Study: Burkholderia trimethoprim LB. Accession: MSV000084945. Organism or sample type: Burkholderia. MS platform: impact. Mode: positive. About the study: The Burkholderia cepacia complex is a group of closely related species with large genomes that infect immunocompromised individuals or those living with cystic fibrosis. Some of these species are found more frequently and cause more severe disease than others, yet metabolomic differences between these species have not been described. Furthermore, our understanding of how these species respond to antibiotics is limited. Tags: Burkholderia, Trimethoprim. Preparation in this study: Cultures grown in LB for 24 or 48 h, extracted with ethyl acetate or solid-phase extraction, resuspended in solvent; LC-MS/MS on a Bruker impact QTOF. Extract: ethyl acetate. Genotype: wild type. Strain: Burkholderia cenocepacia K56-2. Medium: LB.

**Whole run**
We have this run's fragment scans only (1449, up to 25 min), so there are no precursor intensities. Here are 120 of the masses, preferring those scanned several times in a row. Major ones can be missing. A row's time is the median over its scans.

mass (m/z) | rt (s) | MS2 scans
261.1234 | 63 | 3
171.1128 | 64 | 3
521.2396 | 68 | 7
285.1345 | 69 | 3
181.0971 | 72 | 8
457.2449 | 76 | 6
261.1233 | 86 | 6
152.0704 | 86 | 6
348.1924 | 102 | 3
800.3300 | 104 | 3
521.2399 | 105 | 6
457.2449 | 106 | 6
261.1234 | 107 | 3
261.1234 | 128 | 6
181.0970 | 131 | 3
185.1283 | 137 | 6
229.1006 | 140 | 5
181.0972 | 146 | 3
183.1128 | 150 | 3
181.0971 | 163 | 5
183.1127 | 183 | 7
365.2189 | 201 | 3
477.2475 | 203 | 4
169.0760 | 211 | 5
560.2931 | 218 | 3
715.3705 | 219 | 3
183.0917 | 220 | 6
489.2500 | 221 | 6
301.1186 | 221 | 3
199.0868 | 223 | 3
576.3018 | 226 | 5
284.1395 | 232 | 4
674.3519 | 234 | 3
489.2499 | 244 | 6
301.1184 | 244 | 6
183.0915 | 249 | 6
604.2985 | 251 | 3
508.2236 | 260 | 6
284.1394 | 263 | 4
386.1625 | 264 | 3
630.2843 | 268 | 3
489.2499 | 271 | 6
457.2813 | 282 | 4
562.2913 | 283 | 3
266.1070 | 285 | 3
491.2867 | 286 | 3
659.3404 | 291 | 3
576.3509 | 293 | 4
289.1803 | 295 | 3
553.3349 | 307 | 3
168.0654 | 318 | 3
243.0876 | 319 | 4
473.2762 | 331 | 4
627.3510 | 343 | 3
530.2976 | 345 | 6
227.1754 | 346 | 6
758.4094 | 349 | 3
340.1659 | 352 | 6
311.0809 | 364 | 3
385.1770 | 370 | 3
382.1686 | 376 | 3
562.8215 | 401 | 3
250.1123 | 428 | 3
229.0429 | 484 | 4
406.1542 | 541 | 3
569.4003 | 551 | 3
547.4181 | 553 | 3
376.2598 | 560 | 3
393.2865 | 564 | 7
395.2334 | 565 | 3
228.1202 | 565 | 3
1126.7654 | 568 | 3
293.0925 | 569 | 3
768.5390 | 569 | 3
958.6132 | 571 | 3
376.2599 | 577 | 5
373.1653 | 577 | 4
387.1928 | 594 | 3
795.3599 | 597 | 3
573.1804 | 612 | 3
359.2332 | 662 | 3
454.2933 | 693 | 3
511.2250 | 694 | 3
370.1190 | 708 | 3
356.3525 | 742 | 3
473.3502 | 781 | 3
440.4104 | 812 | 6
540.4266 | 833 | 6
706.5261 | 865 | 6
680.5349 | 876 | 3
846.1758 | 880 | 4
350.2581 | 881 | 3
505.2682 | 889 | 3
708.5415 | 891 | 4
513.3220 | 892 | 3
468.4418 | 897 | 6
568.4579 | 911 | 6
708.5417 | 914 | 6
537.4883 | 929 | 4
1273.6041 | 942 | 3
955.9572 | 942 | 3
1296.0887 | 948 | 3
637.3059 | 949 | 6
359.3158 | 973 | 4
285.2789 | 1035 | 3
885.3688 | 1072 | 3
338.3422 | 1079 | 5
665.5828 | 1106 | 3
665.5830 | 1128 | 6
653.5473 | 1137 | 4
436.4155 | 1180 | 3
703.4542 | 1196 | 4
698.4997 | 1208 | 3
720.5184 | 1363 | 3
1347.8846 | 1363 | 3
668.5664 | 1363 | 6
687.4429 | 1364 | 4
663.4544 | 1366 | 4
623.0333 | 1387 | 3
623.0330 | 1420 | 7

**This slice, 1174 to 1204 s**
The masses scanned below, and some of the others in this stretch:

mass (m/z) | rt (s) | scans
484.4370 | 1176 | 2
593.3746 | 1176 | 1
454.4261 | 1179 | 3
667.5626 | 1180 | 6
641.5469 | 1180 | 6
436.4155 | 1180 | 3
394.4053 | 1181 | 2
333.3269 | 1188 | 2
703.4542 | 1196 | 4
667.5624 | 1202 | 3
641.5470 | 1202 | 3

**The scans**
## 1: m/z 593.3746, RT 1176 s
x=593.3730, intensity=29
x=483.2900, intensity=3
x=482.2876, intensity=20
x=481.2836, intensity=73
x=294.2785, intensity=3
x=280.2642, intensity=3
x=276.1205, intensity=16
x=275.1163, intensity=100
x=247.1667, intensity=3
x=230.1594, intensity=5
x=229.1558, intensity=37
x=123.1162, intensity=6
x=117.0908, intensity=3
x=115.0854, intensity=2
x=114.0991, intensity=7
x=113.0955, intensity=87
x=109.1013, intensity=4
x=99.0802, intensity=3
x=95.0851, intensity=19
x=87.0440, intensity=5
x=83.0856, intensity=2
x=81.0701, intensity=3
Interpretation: Small ions: 123.1162 C9H15+, 95.0851 C7H11+. Formula: undetermined. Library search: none.

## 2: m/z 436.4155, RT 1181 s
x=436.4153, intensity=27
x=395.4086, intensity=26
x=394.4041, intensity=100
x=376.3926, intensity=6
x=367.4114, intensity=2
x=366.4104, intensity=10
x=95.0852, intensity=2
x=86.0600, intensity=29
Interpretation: The ion is C28H54NO2+. Another ion of the same compound would help confirm this.
Peak assignments:
436.4153 = precursor
394.4041 = C26H52NO+ (C2H2O lost)
376.3926 = C26H50N+ (C2H4O2 lost)
86.0600 = C4H8NO+

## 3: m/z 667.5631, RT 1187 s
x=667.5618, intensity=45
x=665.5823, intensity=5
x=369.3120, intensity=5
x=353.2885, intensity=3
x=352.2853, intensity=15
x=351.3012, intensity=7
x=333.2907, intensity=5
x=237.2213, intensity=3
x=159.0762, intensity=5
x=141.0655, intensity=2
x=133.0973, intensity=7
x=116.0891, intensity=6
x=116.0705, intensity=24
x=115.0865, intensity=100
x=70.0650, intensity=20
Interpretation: C39H75N2O6+; most likely C39H74N2O6 as [M+H]+. No structure assigned. Class: Carboxylic acids and derivatives.
Chance of each structure for C39H74N2O6 [M+H]+:
0.11 CCCCCCC=CCCCCCCCC(O)CC(=O)OC(CCCCCCCCCCCCC)CC(=O)NC(CCCN)C(=O)O (in silico)
0.89 not listed
Peak assignments:
667.5618 = precursor
369.3120 = C21H41N2O3+
352.2853 = C21H38NO3+
351.3012 = C21H39N2O2+
333.2907 = C21H37N2O+
159.0762 = C6H11N2O3+
133.0973 = C5H13N2O2+
116.0705 = C5H10NO2+
115.0865 = C5H11N2O+
70.0650 = C4H8N+

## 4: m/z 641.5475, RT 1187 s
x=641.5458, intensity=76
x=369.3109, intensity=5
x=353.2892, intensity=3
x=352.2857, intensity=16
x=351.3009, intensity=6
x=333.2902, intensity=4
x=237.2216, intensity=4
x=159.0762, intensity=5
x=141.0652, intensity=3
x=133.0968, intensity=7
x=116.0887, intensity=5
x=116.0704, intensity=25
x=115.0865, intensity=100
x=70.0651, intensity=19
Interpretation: C37H73N2O6+; most likely C37H72N2O6 as [M+H]+. No structure assigned. Class: Carboxylic acids and derivatives.
Peak assignments:
641.5458 = precursor
369.3109 = C21H41N2O3+
352.2857 = C24H36N2+•
351.3009 = C21H39N2O2+
159.0762 = C6H11N2O3+
133.0968 = C5H13N2O2+
116.0704 = C5H10NO2+
115.0865 = C5H11N2O+
70.0651 = C4H8N+

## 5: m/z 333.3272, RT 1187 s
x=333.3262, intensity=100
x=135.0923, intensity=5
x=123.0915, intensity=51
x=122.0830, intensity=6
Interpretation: C22H41N2+; most likely C22H41N2 as [M]+. No structure assigned.
Chance of each structure for C22H41N2 [M]+:
0.46 N,N-dimethyl-1-pentadecylpyridin-1-ium-4-amine, CCCCCCCCCCCCCCC[n+]1ccc(N(C)C)cc1
0.54 not listed
Peak assignments:
333.3262 = precursor
135.0923 = C8H11N2+
123.0915 = C7H11N2+
122.0830 = C7H10N2+•

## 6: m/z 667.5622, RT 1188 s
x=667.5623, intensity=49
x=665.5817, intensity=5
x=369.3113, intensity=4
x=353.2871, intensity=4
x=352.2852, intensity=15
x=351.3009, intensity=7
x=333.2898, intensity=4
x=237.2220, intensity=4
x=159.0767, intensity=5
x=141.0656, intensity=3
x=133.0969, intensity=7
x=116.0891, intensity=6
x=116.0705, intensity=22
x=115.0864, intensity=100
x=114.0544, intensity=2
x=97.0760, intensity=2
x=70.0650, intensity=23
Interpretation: C39H75N2O6+; most likely C39H74N2O6 as [M+H]+. No structure assigned. Class: Carboxylic acids and derivatives.
Chance of each structure for C39H74N2O6 [M+H]+:
0.11 CCCCCCC=CCCCCCCCC(O)CC(=O)OC(CCCCCCCCCCCCC)CC(=O)NC(CCCN)C(=O)O (in silico)
0.89 not listed
Peak assignments:
667.5623 = precursor
369.3113 = C21H41N2O3+
352.2852 = C21H38NO3+
351.3009 = C21H39N2O2+
159.0767 = C6H11N2O3+
133.0969 = C5H13N2O2+
116.0705 = C5H10NO2+
115.0864 = C5H11N2O+
70.0650 = C4H8N+

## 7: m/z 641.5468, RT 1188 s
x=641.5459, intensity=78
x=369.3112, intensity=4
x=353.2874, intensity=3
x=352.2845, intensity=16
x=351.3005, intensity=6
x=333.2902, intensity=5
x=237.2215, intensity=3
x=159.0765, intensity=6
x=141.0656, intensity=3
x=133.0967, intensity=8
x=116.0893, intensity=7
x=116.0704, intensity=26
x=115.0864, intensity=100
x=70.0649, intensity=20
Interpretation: C37H73N2O6+; most likely C37H72N2O6 as [M+H]+. No structure assigned. Class: Carboxylic acids and derivatives.
Peak assignments:
641.5459 = precursor
369.3112 = C21H41N2O3+
352.2845 = C21H38NO3+
351.3005 = C21H39N2O2+
333.2902 = C21H37N2O+
159.0765 = C6H11N2O3+
133.0967 = C5H13N2O2+
116.0704 = C5H10NO2+
115.0864 = C5H11N2O+
70.0649 = C4H8N+

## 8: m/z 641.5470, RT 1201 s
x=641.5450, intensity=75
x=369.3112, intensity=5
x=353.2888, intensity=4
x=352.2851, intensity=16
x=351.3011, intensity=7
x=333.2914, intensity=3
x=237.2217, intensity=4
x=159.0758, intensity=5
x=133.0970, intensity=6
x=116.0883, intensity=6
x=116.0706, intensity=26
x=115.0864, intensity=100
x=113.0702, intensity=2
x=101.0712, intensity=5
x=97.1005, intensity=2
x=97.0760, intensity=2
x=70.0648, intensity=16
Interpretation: C37H73N2O6+; most likely C37H72N2O6 as [M+H]+. No structure assigned. Class: Carboxylic acids and derivatives.
Peak assignments:
641.5450 = precursor
369.3112 = C21H41N2O3+
352.2851 = C21H38NO3+
351.3011 = C21H39N2O2+
159.0758 = C6H11N2O3+
133.0970 = C5H13N2O2+
116.0706 = C5H10NO2+
115.0864 = C5H11N2O+
101.0712 = C4H9N2O+
70.0648 = C4H8N+

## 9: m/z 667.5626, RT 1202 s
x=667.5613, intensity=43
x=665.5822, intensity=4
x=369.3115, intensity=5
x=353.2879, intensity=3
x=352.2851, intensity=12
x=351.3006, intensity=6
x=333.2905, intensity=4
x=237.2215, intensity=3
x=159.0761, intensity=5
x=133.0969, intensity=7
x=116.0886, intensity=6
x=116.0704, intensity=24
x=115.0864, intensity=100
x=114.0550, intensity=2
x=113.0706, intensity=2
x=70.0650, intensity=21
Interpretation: C39H75N2O6+; most likely C39H74N2O6 as [M+H]+. No structure assigned. Class: Carboxylic acids and derivatives.
Chance of each structure for C39H74N2O6 [M+H]+:
0.11 CCCCCCC=CCCCCCCCC(O)CC(=O)OC(CCCCCCCCCCCCC)CC(=O)NC(CCCN)C(=O)O (in silico)
0.89 not listed
Peak assignments:
667.5613 = precursor
369.3115 = C21H41N2O3+
352.2851 = C21H38NO3+
351.3006 = C21H39N2O2+
333.2905 = C21H37N2O+
159.0761 = C6H11N2O3+
133.0969 = C5H13N2O2+
116.0704 = C5H10NO2+
115.0864 = C5H11N2O+
70.0650 = C4H8N+

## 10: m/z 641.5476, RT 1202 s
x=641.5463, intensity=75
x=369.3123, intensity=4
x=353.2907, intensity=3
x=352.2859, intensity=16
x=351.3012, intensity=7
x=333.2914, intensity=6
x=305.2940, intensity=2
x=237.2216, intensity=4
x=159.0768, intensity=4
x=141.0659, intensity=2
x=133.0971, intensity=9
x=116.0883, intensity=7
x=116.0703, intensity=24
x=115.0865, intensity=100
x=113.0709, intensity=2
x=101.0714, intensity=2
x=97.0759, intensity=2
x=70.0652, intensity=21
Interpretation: C37H73N2O6+; most likely C37H72N2O6 as [M+H]+. No structure assigned. Class: Carboxylic acids and derivatives.
Peak assignments:
641.5463 = precursor
352.2859 = C24H36N2+•
351.3012 = C21H39N2O2+
133.0971 = C5H13N2O2+
116.0703 = C5H10NO2+
115.0865 = C5H11N2O+
70.0652 = C4H8N+

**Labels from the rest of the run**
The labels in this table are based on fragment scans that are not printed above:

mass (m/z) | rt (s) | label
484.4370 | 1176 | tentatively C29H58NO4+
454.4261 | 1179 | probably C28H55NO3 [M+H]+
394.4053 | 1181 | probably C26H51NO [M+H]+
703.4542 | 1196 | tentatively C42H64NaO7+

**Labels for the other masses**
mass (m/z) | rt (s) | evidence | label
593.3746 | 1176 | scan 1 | unassigned
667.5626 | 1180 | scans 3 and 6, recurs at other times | probably C39H74N2O6 [M+H]+ (perhaps background, or a peak's tail)
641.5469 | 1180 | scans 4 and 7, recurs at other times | probably C37H72N2O6 [M+H]+ (perhaps background, or a peak's tail)
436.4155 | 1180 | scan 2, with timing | probably [M+H-H2O]+ of the molecule that gives 454.4261 (C28H55NO3)
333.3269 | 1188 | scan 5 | probably C22H41N2 [M]+
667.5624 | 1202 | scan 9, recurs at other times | probably C39H74N2O6 [M+H]+ (perhaps background, or a peak's tail)
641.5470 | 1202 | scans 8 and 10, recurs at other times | probably C37H72N2O6 [M+H]+ (perhaps background, or a peak's tail)

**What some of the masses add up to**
- At 1179 s, 2 masses probably come from one molecule, C28H55NO3: 454.4261 [M+H]+ and 436.4155 [M+H-H2O]+.